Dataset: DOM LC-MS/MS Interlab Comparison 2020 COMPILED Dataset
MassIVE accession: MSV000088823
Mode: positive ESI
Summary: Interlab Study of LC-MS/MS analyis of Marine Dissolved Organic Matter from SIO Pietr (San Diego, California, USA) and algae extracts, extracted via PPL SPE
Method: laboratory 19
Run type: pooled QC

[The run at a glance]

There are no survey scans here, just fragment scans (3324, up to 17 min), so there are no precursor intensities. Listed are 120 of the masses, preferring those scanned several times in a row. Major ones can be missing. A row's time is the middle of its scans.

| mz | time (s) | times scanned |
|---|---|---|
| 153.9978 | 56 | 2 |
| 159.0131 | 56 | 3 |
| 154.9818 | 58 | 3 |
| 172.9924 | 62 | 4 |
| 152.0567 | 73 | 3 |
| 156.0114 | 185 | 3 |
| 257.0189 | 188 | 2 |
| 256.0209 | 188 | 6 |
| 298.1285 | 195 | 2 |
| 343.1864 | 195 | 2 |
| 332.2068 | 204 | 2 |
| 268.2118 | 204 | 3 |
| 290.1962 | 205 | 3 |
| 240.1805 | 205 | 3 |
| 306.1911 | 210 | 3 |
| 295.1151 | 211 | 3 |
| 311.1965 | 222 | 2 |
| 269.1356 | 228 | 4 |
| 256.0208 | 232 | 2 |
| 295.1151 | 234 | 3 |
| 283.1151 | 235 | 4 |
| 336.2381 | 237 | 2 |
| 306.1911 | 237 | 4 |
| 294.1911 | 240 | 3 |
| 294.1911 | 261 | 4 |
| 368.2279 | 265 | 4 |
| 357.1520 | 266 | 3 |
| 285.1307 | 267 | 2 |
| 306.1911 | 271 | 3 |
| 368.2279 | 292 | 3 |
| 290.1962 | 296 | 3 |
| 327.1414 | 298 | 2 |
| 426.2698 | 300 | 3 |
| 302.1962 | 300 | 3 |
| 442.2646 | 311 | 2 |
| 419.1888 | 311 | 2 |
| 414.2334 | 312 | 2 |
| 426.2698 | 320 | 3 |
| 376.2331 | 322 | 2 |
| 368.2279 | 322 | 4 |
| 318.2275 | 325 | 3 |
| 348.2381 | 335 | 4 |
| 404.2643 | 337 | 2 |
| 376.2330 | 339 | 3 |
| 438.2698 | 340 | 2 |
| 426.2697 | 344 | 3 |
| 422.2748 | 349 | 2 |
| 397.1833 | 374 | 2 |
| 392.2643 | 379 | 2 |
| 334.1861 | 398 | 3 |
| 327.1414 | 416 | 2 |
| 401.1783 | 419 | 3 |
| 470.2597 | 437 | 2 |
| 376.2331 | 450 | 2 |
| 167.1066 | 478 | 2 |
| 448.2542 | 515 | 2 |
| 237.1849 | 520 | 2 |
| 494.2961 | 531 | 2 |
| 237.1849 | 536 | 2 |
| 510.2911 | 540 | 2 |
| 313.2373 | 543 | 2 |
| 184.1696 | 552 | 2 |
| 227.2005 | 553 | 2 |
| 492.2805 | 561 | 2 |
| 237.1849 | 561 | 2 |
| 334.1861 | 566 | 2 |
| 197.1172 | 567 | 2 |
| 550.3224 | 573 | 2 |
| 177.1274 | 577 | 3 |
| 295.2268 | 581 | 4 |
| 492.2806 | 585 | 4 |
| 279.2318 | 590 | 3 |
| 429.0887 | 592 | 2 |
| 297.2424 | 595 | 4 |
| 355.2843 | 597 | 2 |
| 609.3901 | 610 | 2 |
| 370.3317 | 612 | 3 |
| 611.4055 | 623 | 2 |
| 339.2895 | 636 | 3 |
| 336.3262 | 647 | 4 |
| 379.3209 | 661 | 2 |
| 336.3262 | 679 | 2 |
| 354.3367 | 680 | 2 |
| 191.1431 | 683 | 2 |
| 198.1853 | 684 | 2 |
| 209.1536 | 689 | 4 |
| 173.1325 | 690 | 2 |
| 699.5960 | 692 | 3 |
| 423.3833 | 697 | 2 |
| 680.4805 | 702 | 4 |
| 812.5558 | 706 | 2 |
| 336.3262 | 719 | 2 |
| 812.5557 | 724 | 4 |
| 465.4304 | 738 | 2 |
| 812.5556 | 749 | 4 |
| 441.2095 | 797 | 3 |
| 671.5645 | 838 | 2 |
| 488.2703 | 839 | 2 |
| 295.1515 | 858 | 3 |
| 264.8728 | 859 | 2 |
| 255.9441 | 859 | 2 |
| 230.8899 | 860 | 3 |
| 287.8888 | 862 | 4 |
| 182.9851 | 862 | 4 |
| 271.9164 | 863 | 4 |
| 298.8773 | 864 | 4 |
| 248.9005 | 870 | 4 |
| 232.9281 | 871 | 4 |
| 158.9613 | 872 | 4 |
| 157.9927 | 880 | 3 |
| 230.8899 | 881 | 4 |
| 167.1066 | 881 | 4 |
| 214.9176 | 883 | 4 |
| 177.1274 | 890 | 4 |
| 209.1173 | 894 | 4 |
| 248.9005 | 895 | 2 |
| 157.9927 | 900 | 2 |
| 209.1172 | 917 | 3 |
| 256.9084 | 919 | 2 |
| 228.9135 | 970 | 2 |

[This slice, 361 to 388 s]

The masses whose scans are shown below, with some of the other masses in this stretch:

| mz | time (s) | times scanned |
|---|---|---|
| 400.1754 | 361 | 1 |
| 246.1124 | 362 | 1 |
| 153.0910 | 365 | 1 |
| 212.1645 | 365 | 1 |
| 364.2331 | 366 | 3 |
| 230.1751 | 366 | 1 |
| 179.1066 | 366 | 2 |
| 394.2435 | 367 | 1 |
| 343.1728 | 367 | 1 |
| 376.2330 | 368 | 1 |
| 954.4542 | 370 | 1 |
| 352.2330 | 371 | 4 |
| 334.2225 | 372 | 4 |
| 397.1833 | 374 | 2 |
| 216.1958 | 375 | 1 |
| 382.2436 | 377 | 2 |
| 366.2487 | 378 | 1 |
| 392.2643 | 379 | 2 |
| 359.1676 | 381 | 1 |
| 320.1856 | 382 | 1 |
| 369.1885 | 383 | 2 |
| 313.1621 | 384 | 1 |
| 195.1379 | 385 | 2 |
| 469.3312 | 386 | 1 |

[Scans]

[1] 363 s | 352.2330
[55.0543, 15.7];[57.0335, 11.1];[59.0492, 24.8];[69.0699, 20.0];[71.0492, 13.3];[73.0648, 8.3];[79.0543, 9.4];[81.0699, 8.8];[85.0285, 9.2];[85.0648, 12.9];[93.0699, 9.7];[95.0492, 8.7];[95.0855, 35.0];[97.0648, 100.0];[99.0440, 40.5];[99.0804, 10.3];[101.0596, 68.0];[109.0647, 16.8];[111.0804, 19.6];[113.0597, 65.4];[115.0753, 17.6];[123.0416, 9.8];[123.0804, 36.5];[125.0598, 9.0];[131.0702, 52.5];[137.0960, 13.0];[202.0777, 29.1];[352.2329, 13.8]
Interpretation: Likely formula C16H30O7 ([M+NH4]+, ion C16H34NO7+).

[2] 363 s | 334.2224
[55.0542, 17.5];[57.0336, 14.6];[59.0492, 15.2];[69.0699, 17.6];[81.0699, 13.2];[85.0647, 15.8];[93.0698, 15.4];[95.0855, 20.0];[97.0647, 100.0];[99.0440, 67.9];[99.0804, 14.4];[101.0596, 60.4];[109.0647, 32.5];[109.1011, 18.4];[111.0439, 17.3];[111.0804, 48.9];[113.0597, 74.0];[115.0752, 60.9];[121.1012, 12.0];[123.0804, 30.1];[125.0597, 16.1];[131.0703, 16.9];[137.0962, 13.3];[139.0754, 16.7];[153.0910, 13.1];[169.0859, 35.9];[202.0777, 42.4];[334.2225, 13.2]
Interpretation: Assigned ions: 113.0597 C6H9O2+, 99.0440 C5H7O2+, 97.0647 C6H9O+. Likely formula C16H28O6 ([M+NH4]+, ion C16H32NO6+).

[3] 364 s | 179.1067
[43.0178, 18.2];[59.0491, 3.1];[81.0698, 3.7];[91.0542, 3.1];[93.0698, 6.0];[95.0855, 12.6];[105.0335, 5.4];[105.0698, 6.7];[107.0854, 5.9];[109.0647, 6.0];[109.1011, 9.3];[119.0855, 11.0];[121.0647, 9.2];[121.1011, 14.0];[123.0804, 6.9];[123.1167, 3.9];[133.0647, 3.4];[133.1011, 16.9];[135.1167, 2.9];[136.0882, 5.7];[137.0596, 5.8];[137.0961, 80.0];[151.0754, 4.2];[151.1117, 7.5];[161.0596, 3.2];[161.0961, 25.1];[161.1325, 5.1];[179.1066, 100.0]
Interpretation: Likely formula C11H14O2 ([M+H]+, ion C11H15O2+). Likely class: Organooxygen compounds.
Chance of each structure for C11H14O2 [M+H]+:
  3-acetyl-2,4,4-trimethylcyclohexa-2,5-dien-1-one, CC(=O)C1=C(C)C(=O)C=CC1(C)C: 16%
  2,6-dimethyl-6-(2-oxopropyl)cyclohexa-2,4-dien-1-one, CC(=O)CC1(C)C=CC=C(C)C1=O: 10%
  5-acetyl-4,6,6-trimethylcyclohexa-2,4-dien-1-one, CC(=O)C1=C(C)C=CC(=O)C1(C)C: 7%
  other: 67%

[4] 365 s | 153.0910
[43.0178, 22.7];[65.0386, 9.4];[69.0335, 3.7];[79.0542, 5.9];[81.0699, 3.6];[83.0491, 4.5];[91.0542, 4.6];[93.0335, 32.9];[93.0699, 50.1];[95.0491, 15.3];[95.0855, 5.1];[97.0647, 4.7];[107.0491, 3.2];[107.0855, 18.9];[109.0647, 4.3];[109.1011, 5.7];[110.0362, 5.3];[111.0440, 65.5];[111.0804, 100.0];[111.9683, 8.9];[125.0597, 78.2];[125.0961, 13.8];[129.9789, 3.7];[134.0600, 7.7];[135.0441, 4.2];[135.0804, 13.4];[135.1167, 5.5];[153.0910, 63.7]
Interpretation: Assigned ions: 125.0597 C7H9O2+, 111.0804 C7H11O+, 111.0440 C6H7O2+, 93.0699 C7H9+. The ion is C9H13O2+.

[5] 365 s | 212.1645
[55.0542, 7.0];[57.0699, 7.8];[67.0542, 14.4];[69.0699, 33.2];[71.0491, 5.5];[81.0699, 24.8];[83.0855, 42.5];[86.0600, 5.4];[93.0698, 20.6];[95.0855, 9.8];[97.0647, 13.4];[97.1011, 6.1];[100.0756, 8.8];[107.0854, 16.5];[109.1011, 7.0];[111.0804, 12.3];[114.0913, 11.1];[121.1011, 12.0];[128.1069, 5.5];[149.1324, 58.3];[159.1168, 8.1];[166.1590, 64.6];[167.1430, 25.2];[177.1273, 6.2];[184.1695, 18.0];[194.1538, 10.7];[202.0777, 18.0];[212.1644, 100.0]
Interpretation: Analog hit: Dodecanedioic acid | O=C(O)CCCCCCCCCCC(=O)O | [M+H-H2O]+ | delta -0.9840 | +HN -O. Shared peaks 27, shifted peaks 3. That gives C12H22NO2+. The link is tentative.

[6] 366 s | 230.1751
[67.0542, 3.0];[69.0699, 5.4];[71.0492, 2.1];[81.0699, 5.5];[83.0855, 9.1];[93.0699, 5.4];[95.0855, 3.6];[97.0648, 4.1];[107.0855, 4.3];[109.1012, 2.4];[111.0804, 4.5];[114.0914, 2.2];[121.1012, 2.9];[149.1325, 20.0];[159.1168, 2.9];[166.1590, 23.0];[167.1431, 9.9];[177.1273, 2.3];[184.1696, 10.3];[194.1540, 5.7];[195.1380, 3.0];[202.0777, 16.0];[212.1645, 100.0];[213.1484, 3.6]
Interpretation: Likely formula C12H23NO3 ([M+H]+, ion C12H24NO3+).
Chance of each structure for C12H23NO3 [M+H]+:
  12-amino-12-oxododecanoic acid, NC(=O)CCCCCCCCCCC(=O)O (in silico): 21%
  other: 79%

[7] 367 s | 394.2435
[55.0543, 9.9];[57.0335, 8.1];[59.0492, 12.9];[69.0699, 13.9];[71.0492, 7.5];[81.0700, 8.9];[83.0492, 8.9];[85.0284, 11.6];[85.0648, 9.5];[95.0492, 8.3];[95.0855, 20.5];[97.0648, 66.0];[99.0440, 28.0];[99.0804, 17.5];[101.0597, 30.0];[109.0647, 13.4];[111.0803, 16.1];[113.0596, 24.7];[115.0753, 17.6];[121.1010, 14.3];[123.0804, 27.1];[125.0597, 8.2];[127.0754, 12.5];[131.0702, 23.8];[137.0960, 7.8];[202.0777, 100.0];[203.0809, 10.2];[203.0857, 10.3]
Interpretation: Peaks explained: 101.0597 C5H9O2+, 99.0440 C5H7O2+, 97.0648 C6H9O+. Likely formula C18H32O8 ([M+NH4]+, ion C18H36NO8+).

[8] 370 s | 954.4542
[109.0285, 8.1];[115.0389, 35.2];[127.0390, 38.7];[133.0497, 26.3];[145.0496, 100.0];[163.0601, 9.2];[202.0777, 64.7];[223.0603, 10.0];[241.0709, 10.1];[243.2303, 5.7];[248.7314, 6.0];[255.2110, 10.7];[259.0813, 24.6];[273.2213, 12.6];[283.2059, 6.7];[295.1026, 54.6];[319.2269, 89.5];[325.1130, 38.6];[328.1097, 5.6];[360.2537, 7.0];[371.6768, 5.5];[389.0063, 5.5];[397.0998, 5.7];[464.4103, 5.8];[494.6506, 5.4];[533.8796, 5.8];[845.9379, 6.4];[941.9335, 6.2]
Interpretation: Tentatively C=C1CC23CCC4C(C)(C(=O)OC5OC(CO)C(O)C(O)C5O)CCCC4(C)C2CCC1(OC1OC(CO)C(O)C(OC2OCC(O)C(O)C2O)C1OC1OC(CO)C(O)C(O)C1O)C3 or a related isomer (C43H68O22, [M+NH4]+).

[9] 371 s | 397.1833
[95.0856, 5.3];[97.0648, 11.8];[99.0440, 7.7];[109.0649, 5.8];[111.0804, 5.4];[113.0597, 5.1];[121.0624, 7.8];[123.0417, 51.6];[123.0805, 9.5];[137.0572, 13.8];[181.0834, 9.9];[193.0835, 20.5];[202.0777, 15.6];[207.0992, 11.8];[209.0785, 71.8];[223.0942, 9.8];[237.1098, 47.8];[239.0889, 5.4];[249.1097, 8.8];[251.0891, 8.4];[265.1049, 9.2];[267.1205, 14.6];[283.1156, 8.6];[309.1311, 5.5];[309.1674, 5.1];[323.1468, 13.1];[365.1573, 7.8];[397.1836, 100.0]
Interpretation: Precursor loses CH4O to 365.1573. Peaks explained: 237.1098 C11H18NaO4+, 209.0785 C9H14NaO4+, 193.0835 C9H14NaO3+. Likely formula C18H30O8 ([M+Na]+, ion C18H30NaO8+).

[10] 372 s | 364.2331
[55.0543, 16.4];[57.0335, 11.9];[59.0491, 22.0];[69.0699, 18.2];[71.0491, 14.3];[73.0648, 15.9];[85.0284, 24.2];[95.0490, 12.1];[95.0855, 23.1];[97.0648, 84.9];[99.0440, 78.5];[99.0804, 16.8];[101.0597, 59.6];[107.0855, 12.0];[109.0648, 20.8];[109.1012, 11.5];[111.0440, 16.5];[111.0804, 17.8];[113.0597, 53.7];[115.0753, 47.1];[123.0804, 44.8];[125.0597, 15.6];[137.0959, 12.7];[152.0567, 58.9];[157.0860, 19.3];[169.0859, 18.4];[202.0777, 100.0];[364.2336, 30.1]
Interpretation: Ion formula probably C17H34NO7+.

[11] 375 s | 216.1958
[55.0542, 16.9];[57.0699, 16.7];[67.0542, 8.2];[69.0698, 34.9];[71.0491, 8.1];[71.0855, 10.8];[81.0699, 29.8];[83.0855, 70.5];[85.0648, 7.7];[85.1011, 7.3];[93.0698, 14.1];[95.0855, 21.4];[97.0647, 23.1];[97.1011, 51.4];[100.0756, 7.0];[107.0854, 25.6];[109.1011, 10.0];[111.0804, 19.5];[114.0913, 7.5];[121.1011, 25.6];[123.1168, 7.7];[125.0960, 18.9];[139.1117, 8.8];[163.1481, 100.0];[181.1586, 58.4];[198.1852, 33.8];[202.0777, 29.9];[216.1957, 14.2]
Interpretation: Fragment formulas: 198.1852 C12H24NO+, 181.1586 C12H21O+, 163.1481 C12H19+, 97.1011 C7H13+, 83.0855 C6H11+, 69.0698 C5H9+. The ion is C12H26NO2+. Likely class: Fatty Acyls.

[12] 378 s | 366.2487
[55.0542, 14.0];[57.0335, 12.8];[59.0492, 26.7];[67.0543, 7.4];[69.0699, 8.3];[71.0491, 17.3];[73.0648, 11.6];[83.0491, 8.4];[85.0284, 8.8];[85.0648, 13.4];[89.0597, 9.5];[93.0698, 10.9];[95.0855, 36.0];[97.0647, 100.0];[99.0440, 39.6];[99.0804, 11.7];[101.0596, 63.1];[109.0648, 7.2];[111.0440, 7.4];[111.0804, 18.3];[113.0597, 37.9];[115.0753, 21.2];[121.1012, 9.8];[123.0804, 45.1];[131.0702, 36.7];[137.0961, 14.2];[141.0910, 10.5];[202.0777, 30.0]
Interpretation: Likely formula C17H32O7 ([M+NH4]+, ion C17H36NO7+).

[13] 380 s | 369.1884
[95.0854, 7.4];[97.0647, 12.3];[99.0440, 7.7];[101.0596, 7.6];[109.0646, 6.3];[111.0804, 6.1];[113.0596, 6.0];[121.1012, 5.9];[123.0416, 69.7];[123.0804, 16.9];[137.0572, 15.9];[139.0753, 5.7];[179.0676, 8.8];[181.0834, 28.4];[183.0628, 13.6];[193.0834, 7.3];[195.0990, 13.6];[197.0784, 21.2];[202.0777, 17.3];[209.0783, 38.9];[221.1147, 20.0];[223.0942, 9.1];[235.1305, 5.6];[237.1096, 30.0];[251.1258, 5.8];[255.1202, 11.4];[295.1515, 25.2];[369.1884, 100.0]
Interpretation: Assigned ions: 295.1515 C14H24NaO5+, 237.1096 C11H18NaO4+, 221.1147 C11H18NaO3+, 209.0783 C9H14NaO4+, 197.0784 C8H14NaO4+, 181.0834 C8H14NaO3+. Likely formula C17H30O7 ([M+Na]+, ion C17H30NaO7+).

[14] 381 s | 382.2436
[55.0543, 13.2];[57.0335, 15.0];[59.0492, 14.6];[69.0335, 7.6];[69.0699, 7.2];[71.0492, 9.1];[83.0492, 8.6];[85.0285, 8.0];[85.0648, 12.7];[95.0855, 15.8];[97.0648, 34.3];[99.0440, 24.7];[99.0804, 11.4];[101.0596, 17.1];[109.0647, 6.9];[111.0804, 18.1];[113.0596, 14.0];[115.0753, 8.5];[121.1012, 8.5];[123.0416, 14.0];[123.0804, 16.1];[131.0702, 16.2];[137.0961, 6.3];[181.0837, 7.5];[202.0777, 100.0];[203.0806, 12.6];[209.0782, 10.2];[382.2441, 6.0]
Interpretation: The ion is C17H36NO8+. This ion alone may not settle the call.

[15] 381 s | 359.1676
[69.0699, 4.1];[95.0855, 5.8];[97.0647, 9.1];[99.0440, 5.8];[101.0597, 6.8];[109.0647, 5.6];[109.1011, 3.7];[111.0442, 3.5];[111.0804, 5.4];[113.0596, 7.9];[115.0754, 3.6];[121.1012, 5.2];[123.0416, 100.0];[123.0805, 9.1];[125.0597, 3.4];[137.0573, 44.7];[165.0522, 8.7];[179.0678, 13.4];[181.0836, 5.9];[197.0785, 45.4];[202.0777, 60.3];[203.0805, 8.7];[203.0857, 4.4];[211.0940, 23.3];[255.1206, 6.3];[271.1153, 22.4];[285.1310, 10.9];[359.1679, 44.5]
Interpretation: Ion formula probably C15H28NaO8+. This ion alone may not settle the call.

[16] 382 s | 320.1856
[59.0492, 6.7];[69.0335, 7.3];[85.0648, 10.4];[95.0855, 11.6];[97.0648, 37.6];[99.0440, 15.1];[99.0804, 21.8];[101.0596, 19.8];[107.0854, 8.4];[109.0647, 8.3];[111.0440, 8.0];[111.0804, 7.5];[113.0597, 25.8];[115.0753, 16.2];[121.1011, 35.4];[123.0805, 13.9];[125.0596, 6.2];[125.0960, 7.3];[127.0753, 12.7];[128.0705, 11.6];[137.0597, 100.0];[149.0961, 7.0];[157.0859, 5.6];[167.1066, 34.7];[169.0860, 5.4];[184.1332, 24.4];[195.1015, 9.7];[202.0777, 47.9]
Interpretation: Likely formula C18H25NO4 ([M+H]+, ion C18H26NO4+).

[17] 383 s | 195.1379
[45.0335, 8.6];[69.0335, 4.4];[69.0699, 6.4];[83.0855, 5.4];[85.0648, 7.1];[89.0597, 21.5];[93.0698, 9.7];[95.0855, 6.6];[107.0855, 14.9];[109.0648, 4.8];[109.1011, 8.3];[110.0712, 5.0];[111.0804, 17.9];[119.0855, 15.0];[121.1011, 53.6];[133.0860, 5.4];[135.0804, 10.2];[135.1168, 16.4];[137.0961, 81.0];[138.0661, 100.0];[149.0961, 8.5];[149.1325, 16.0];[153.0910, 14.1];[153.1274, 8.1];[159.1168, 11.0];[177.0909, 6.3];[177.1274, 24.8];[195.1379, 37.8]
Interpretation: Precursor loses H2O to 177.1274, C3H6 to 153.0910, CH2O2 to 149.1325, C2H4O2 to 135.1168. Likely formula C12H18O2 ([M+H]+, ion C12H19O2+).

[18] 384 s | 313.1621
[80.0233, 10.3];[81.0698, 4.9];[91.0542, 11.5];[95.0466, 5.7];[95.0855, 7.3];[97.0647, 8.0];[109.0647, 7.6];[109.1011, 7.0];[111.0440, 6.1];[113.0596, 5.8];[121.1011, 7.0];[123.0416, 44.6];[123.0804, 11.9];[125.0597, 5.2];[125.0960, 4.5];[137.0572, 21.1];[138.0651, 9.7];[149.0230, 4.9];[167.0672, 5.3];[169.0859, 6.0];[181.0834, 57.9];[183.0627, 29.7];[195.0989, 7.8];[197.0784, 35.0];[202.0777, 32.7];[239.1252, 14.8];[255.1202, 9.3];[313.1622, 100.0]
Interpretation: Likely formula C14H26O6 ([M+Na]+, ion C14H26NaO6+).

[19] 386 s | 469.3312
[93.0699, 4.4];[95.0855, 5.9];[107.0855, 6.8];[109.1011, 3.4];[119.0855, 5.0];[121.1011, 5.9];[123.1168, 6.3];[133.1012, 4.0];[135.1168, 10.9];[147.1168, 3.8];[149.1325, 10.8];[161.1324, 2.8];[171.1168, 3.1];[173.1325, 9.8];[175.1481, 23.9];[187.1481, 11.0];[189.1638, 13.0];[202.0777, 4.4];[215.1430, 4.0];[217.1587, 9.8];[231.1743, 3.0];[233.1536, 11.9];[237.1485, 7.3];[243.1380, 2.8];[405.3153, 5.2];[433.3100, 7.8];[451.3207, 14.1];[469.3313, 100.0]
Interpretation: Assigned product ions: 451.3207 C30H43O3+, 233.1536 C15H21O2+, 189.1638 C14H21+, 175.1481 C13H19+. The ion is C30H45O4+.

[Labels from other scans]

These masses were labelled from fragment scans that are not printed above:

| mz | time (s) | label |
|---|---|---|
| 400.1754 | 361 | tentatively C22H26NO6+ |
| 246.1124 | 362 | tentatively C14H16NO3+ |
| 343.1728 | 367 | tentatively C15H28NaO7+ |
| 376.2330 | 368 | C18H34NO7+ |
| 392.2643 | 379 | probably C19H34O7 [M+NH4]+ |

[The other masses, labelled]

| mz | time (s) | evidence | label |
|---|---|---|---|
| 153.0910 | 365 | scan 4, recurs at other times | C9H13O2+ (perhaps background, or a peak's tail) |
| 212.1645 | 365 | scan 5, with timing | probably [M+H-H2O]+ of the molecule that gives 230.1751 (C12H23NO3) |
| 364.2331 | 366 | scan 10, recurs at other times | tentatively C17H34NO7+ (perhaps background, or a peak's tail) |
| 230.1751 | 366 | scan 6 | probably C12H23NO3 [M+H]+ |
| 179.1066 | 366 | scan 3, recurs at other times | probably C11H14O2 [M+H]+ (perhaps background, or a peak's tail) |
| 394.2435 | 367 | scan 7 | probably C18H32O8 [M+NH4]+ |
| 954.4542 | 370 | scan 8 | tentatively C=C1CC23CCC4C(C)(C(=O)OC5OC(CO)C(O)C(O)C5O)CCCC4(C)C2CCC1(OC1OC(CO)C(O)C(OC2OCC(O)C(O)C2O)C1OC1OC(CO)C(O)C(O)C1O)C3 or an isomer, C43H68O22 [M+NH4]+ |
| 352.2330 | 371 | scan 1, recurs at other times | probably C16H30O7 [M+NH4]+ (perhaps background, or a peak's tail) |
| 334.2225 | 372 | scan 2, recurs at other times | probably C16H28O6 [M+NH4]+ (perhaps background, or a peak's tail) |
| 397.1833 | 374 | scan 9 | probably C18H30O8 [M+Na]+ |
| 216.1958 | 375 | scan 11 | C12H26NO2+ |
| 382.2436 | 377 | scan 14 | probably C17H36NO8+ |
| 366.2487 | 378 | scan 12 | probably C17H32O7 [M+NH4]+ |
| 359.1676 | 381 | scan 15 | tentatively C15H28NaO8+ |
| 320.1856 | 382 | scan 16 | probably C18H25NO4 [M+H]+ |
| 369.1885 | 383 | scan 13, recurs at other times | probably C17H30O7 [M+Na]+ (perhaps background, or a peak's tail) |
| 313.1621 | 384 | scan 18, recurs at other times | probably C14H26O6 [M+Na]+ (perhaps background, or a peak's tail) |
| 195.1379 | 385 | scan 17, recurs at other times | probably C12H18O2 [M+H]+ (perhaps background, or a peak's tail) |
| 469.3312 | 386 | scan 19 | C30H45O4+ |

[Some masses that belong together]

- At 366 s, 2 masses probably come from one molecule, C12H23NO3: 230.1751 [M+H]+ and 212.1645 [M+H-H2O]+.